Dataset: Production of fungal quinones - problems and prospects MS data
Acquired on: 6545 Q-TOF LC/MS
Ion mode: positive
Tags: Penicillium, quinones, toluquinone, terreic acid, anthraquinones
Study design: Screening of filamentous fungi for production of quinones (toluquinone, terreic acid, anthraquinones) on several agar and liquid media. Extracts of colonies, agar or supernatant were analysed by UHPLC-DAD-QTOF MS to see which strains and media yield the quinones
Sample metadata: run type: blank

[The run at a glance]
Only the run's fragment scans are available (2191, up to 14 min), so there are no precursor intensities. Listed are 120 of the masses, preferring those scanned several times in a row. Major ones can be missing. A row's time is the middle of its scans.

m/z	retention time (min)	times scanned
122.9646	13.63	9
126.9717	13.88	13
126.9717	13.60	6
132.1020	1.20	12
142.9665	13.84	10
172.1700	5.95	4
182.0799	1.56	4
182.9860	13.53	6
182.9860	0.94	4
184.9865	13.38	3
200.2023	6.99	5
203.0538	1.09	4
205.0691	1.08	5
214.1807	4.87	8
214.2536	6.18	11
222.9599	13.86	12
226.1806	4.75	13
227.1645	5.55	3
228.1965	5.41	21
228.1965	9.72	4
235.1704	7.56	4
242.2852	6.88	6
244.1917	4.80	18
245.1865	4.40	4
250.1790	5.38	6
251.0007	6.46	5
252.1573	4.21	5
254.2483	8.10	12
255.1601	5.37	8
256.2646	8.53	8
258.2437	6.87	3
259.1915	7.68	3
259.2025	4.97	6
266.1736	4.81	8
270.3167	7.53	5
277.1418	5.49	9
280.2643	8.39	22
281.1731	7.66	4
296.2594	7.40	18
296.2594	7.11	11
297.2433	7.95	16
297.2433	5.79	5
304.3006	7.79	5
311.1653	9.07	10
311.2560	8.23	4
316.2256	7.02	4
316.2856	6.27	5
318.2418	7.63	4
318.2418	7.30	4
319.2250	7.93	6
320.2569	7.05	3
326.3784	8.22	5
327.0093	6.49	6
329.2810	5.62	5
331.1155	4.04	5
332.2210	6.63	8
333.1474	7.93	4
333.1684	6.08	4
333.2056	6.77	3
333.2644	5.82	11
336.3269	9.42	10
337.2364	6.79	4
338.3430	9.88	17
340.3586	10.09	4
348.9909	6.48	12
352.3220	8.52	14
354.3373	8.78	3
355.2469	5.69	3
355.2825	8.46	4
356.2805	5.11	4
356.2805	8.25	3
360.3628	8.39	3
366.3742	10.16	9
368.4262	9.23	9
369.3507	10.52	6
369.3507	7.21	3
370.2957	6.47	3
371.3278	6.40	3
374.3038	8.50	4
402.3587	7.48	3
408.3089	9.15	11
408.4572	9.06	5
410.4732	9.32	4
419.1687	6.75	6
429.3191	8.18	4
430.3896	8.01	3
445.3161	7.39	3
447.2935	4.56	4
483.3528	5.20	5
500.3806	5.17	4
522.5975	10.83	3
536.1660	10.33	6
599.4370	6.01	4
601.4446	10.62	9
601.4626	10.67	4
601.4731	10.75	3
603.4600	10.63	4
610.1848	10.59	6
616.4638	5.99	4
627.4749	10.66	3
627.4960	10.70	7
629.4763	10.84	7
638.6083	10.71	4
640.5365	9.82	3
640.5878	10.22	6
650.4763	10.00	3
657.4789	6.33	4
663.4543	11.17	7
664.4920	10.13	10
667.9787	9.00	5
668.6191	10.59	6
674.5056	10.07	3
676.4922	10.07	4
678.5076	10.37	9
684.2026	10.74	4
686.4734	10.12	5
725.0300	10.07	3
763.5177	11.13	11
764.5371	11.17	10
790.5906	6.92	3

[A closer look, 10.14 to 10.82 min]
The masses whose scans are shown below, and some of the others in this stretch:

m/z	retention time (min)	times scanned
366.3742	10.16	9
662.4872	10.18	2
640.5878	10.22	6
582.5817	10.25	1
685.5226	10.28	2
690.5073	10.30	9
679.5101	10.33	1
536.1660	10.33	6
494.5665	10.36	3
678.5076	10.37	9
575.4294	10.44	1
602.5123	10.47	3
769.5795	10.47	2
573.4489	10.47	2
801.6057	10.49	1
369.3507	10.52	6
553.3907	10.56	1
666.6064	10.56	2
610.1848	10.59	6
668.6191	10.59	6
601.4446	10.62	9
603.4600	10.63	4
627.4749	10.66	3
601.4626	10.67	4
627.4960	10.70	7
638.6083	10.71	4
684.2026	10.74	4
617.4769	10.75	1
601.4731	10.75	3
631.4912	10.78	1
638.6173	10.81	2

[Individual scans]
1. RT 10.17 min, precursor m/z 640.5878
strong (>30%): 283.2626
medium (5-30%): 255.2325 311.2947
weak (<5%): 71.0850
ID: Tentative composition C39H78NO5+.
Fragment ions: 283.2626 = C18H35O2+; 311.2947 = C20H39O2+

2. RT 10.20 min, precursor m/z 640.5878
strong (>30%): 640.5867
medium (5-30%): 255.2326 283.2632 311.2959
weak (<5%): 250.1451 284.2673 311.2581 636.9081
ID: Tentative composition C39H78NO5+.
Fragment ions: 283.2632 = C18H35O2+; 311.2581 = C19H35O3+; 640.5867 = precursor

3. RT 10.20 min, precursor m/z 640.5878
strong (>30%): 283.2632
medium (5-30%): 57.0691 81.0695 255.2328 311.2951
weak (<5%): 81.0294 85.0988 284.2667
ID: Tentative composition C39H78NO5+.
Fragment ions: 57.0691 = C4H9+; 81.0695 = C6H9+; 283.2632 = C18H35O2+

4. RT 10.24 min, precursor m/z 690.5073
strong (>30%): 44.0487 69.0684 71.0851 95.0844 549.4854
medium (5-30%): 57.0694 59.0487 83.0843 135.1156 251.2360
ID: Level 3: PE 32:1 | C37H72NO8P | [M+H]+.
Fragment ions: 44.0487 = C2H6N+; 57.0694 = C4H9+; 59.0487 = C3H7O+; 71.0851 = C5H11+; 83.0843 = C6H11+; 95.0844 = C7H11+; 135.1156 = C10H15+; 251.2360 = C17H31O+; 549.4854 = C35H65O4+ (loss of C2H8NO4P)

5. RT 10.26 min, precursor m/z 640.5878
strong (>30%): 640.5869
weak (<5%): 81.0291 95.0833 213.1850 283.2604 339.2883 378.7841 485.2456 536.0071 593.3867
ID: Tentative composition C39H78NO5+. This scan alone may not settle the call.

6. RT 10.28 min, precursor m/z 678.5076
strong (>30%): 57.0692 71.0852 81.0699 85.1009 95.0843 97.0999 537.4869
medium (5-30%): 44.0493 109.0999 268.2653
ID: Fragments are those of a phosphatidylethanolamine. Mass fits PE 31:0, C36H72NO8P, as [M+H]+.
Fragment ions: 44.0493 = C2H6N+; 57.0692 = C4H9+; 71.0852 = C5H11+; 81.0699 = C6H9+; 85.1009 = C6H13+; 95.0843 = C7H11+; 97.0999 = C7H13+; 109.0999 = C8H13+; 537.4869 = C34H65O4+ (loss of C2H8NO4P)

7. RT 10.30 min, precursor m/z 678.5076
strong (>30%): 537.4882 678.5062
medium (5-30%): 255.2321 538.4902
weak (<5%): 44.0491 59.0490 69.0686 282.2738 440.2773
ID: Lipid: PE 31:0 (C36H72NO8P, [M+H]+). Only the total of carbons and double bonds is known.
Fragment ions: 44.0491 = C2H6N+; 255.2321 = C16H31O2+; 537.4882 = C34H65O4+ (loss of C2H8NO4P); 678.5062 = precursor

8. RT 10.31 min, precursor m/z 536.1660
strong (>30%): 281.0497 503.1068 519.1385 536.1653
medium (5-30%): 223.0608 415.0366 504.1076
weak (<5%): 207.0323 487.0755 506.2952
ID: Likely siloxane background ion.

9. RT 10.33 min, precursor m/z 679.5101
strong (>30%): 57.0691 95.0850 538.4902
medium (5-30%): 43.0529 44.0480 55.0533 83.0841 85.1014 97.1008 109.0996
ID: Tentative composition C36H73NO8P+. What was isolated is the M+1 isotope of that ion.

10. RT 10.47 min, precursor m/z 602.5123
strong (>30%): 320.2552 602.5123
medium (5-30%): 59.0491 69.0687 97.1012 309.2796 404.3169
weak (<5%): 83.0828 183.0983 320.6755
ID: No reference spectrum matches. No confident formula. Small ions: 97.1012 C7H13+, 59.0491 C3H7O+.

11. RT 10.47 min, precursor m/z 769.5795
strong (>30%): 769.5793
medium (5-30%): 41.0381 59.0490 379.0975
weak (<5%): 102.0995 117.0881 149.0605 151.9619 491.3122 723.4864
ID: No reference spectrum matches. No confident formula. Small ions: 59.0490 C3H7O+, 41.0381 C3H5+.

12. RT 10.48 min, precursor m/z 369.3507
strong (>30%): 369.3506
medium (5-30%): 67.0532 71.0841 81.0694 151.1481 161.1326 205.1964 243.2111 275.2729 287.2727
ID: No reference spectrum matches. No confident formula. Small ions: 161.1326 C12H17+, 151.1481 C11H19+, 81.0694 C6H9+.

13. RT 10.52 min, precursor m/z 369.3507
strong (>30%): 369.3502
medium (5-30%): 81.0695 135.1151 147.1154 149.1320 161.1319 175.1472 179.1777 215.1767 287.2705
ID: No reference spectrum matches. No confident formula. Small ions: 161.1319 C12H17+, 149.1320 C11H17+, 81.0695 C6H9+.

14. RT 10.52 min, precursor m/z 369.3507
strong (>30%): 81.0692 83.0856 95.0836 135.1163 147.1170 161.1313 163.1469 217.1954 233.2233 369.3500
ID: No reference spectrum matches. Formula candidates: C22H45N2O2+, score 0.09. Small ions: 163.1469 C12H19+, 161.1313 C12H17+, 147.1170 C11H15+, 135.1163 C10H15+, 83.0856 C6H11+, 81.0692 C6H9+.

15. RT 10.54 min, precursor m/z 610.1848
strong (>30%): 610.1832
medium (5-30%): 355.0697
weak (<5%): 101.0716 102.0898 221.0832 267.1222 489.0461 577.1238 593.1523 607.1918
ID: Likely siloxane background ion. This scan alone may not settle the call.

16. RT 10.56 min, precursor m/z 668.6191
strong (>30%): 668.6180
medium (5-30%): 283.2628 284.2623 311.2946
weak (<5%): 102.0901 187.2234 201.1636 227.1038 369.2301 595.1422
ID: Ion formula C41H82NO5+; adduct and structure open. This scan alone may not settle the call.
Fragment ions: 201.1636 = C15H21+; 283.2628 = C18H35O2+; 311.2946 = C20H39O2+; 668.6180 = precursor

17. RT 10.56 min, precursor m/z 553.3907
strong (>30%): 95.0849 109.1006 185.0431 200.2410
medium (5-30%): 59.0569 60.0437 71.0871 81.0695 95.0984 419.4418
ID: Tentative composition C35H53O5+.
Fragment ions: 81.0695 = C6H9+; 95.0849 = C7H11+; 109.1006 = C8H13+; 185.0431 = C8H9O5+
Ranked candidates for C35H52O5 [M+H]+: furohyperforin, CC(C)=CCCC1(C)C(CC=C(C)C)CC23CC(C(C)(C)O)OC2=C(CC=C(C)C)C(=O)C1(C(=O)C(C)C)C3=O 39%; CC(C)=CCCC1(C)C(CC=C(C)C)CC2(CC=C(C)C)C(=O)C(C(=O)C(C)C)=C3OC(C(C)(C)O)CC31C2=O 4%; CC(C)=CCCC(C)=CCC12CC(CC=C(C)C)C(C)(C)C(C(=O)C(C)C)C(=O)C(CC=C(C)C)(OC1=O)C2=O 4%; not listed 53%

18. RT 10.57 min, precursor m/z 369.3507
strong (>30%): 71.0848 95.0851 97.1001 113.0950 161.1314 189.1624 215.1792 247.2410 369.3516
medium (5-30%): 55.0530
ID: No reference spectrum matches. Formula candidates: C22H45N2O2+, score 0.18. Small ions: 161.1314 C12H17+, 97.1001 C7H13+, 95.0851 C7H11+, 71.0848 C5H11+.

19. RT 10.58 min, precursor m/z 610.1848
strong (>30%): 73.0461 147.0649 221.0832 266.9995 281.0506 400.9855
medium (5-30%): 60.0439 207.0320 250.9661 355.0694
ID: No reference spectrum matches. No confident formula. Small ions: 60.0439 C2H6NO+.

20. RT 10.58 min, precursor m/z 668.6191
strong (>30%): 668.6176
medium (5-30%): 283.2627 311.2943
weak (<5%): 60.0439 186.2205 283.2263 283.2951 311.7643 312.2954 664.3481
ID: Tentative composition C41H82NO5+.
Fragment ions: 186.2205 = C12H28N+; 283.2263 = C17H31O3+; 283.2627 = C18H35O2+; 311.2943 = C20H39O2+; 668.6176 = precursor

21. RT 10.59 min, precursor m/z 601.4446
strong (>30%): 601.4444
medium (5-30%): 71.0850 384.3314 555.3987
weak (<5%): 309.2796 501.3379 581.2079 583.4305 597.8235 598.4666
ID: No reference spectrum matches. No confident formula. Neutral losses: H2O to 583.4305, C2H6O to 555.3987. Small ions: 71.0850 C5H11+.

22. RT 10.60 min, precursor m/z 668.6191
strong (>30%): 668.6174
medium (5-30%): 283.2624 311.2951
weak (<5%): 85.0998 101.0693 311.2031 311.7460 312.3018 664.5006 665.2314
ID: Tentative composition C41H82NO5+. This scan alone may not settle the call.

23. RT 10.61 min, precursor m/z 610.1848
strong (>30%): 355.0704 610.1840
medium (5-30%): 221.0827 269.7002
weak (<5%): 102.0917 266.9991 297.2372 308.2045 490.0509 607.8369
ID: Likely siloxane background ion. This scan alone may not settle the call.

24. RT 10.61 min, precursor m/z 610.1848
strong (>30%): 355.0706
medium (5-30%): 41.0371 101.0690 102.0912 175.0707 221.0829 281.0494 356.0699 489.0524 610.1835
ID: Likely siloxane background ion. This scan alone may not settle the call.

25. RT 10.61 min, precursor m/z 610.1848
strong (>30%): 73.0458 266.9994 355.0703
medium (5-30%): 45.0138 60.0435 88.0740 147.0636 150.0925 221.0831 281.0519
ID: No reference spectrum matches. No confident formula. Small ions: 60.0435 C2H6NO+.

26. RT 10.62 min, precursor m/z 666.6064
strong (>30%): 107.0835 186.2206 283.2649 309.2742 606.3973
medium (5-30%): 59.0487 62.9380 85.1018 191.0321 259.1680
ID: Tentative composition C41H80NO5+.

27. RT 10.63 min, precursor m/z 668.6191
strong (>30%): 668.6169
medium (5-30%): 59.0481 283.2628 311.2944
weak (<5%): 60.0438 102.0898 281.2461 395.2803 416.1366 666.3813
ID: Tentative composition C41H82NO5+.
Fragment ions: 59.0481 = C3H7O+; 281.2461 = C18H33O2+; 283.2628 = C18H35O2+; 311.2944 = C20H39O2+; 668.6169 = precursor

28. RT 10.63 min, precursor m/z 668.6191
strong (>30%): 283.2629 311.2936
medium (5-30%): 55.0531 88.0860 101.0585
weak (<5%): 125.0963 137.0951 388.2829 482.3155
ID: Tentative composition C41H82NO5+.
Fragment ions: 55.0531 = C4H7+; 101.0585 = C5H9O2+; 283.2629 = C18H35O2+; 311.2936 = C20H39O2+

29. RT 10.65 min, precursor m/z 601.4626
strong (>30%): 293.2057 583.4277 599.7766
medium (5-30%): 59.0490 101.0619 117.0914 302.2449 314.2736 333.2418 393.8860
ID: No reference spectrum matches. No confident formula. Small ions: 117.0914 C6H13O2+, 59.0490 C3H7O+.

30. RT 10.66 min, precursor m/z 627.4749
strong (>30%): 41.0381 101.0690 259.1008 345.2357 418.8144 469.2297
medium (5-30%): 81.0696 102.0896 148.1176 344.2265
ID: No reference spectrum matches. No confident formula. Small ions: 81.0696 C6H9+, 41.0381 C3H5+.

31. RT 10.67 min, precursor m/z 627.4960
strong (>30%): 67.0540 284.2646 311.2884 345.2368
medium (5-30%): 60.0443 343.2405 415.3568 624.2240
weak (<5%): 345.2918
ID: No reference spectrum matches. No confident formula. Small ions: 67.0540 C5H7+, 60.0443 C2H6NO+.

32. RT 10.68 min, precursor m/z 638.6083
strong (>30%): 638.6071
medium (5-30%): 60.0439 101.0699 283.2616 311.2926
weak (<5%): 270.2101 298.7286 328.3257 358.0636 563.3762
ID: Tentative composition C40H80NO4+. This scan alone may not settle the call.
Fragment ions: 283.2616 = C18H35O2+; 311.2926 = C20H39O2+; 638.6071 = precursor

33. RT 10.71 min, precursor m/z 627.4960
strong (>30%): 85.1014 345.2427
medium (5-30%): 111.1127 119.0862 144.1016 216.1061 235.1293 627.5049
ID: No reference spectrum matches. No confident formula. Small ions: 144.1016 C7H14NO2+, 85.1014 C6H13+.

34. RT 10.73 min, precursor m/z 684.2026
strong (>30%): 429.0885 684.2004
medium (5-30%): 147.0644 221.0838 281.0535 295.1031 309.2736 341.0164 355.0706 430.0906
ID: Likely siloxane background ion.

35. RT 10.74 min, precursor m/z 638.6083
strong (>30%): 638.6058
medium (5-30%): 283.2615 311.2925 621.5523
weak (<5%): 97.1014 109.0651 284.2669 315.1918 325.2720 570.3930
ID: Ion formula C40H80NO4+; adduct and structure open. This scan alone may not settle the call.
Fragment ions: 97.1014 = C7H13+; 109.0651 = C7H9O+; 283.2615 = C18H35O2+; 311.2925 = C20H39O2+; 325.2720 = C20H37O3+; 638.6058 = precursor

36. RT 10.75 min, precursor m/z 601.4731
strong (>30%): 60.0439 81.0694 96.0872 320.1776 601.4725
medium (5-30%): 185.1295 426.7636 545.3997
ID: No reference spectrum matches. No confident formula. Small ions: 81.0694 C6H9+, 60.0439 C2H6NO+.

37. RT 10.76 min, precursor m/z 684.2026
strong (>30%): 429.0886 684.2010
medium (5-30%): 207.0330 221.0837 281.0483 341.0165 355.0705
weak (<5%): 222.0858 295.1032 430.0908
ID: Likely siloxane background ion.

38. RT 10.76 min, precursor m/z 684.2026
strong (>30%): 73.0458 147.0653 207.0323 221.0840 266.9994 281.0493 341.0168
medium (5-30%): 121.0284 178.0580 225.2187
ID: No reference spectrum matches. No confident formula.

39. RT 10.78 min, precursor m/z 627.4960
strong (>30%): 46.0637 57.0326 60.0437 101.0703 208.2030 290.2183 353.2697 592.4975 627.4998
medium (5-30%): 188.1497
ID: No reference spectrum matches. No confident formula. Small ions: 101.0703 C4H9N2O+, 60.0437 C2H6NO+, 57.0326 C3H5O+.

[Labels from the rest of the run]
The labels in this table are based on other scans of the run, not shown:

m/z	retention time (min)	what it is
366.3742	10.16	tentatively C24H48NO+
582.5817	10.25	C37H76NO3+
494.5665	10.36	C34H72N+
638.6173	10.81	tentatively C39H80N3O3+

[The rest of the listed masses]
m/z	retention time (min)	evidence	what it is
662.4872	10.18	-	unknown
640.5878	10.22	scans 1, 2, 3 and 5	tentatively C39H78NO5+
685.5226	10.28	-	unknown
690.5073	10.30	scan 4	PE 32:1, C37H72NO8P [M+H]+
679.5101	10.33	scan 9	perhaps an isotope peak of C36H73NO8P+
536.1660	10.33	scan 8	probably a siloxane background ion
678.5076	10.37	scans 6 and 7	PE 31:0, C36H72NO8P [M+H]+
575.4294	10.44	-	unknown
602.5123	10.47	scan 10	unknown
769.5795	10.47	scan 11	unknown
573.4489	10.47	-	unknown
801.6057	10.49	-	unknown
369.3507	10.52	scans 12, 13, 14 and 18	unknown
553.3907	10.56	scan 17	tentatively C35H53O5+
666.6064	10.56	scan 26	tentatively C41H80NO5+
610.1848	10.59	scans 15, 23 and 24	probably a siloxane background ion
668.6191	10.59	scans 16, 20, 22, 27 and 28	probably C41H82NO5+
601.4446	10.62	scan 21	unknown
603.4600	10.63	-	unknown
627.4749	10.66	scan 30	unknown
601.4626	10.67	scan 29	unknown
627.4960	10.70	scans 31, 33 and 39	unknown
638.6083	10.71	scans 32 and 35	tentatively C40H80NO4+
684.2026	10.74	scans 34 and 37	probably a siloxane background ion
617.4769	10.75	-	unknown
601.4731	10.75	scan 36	unknown
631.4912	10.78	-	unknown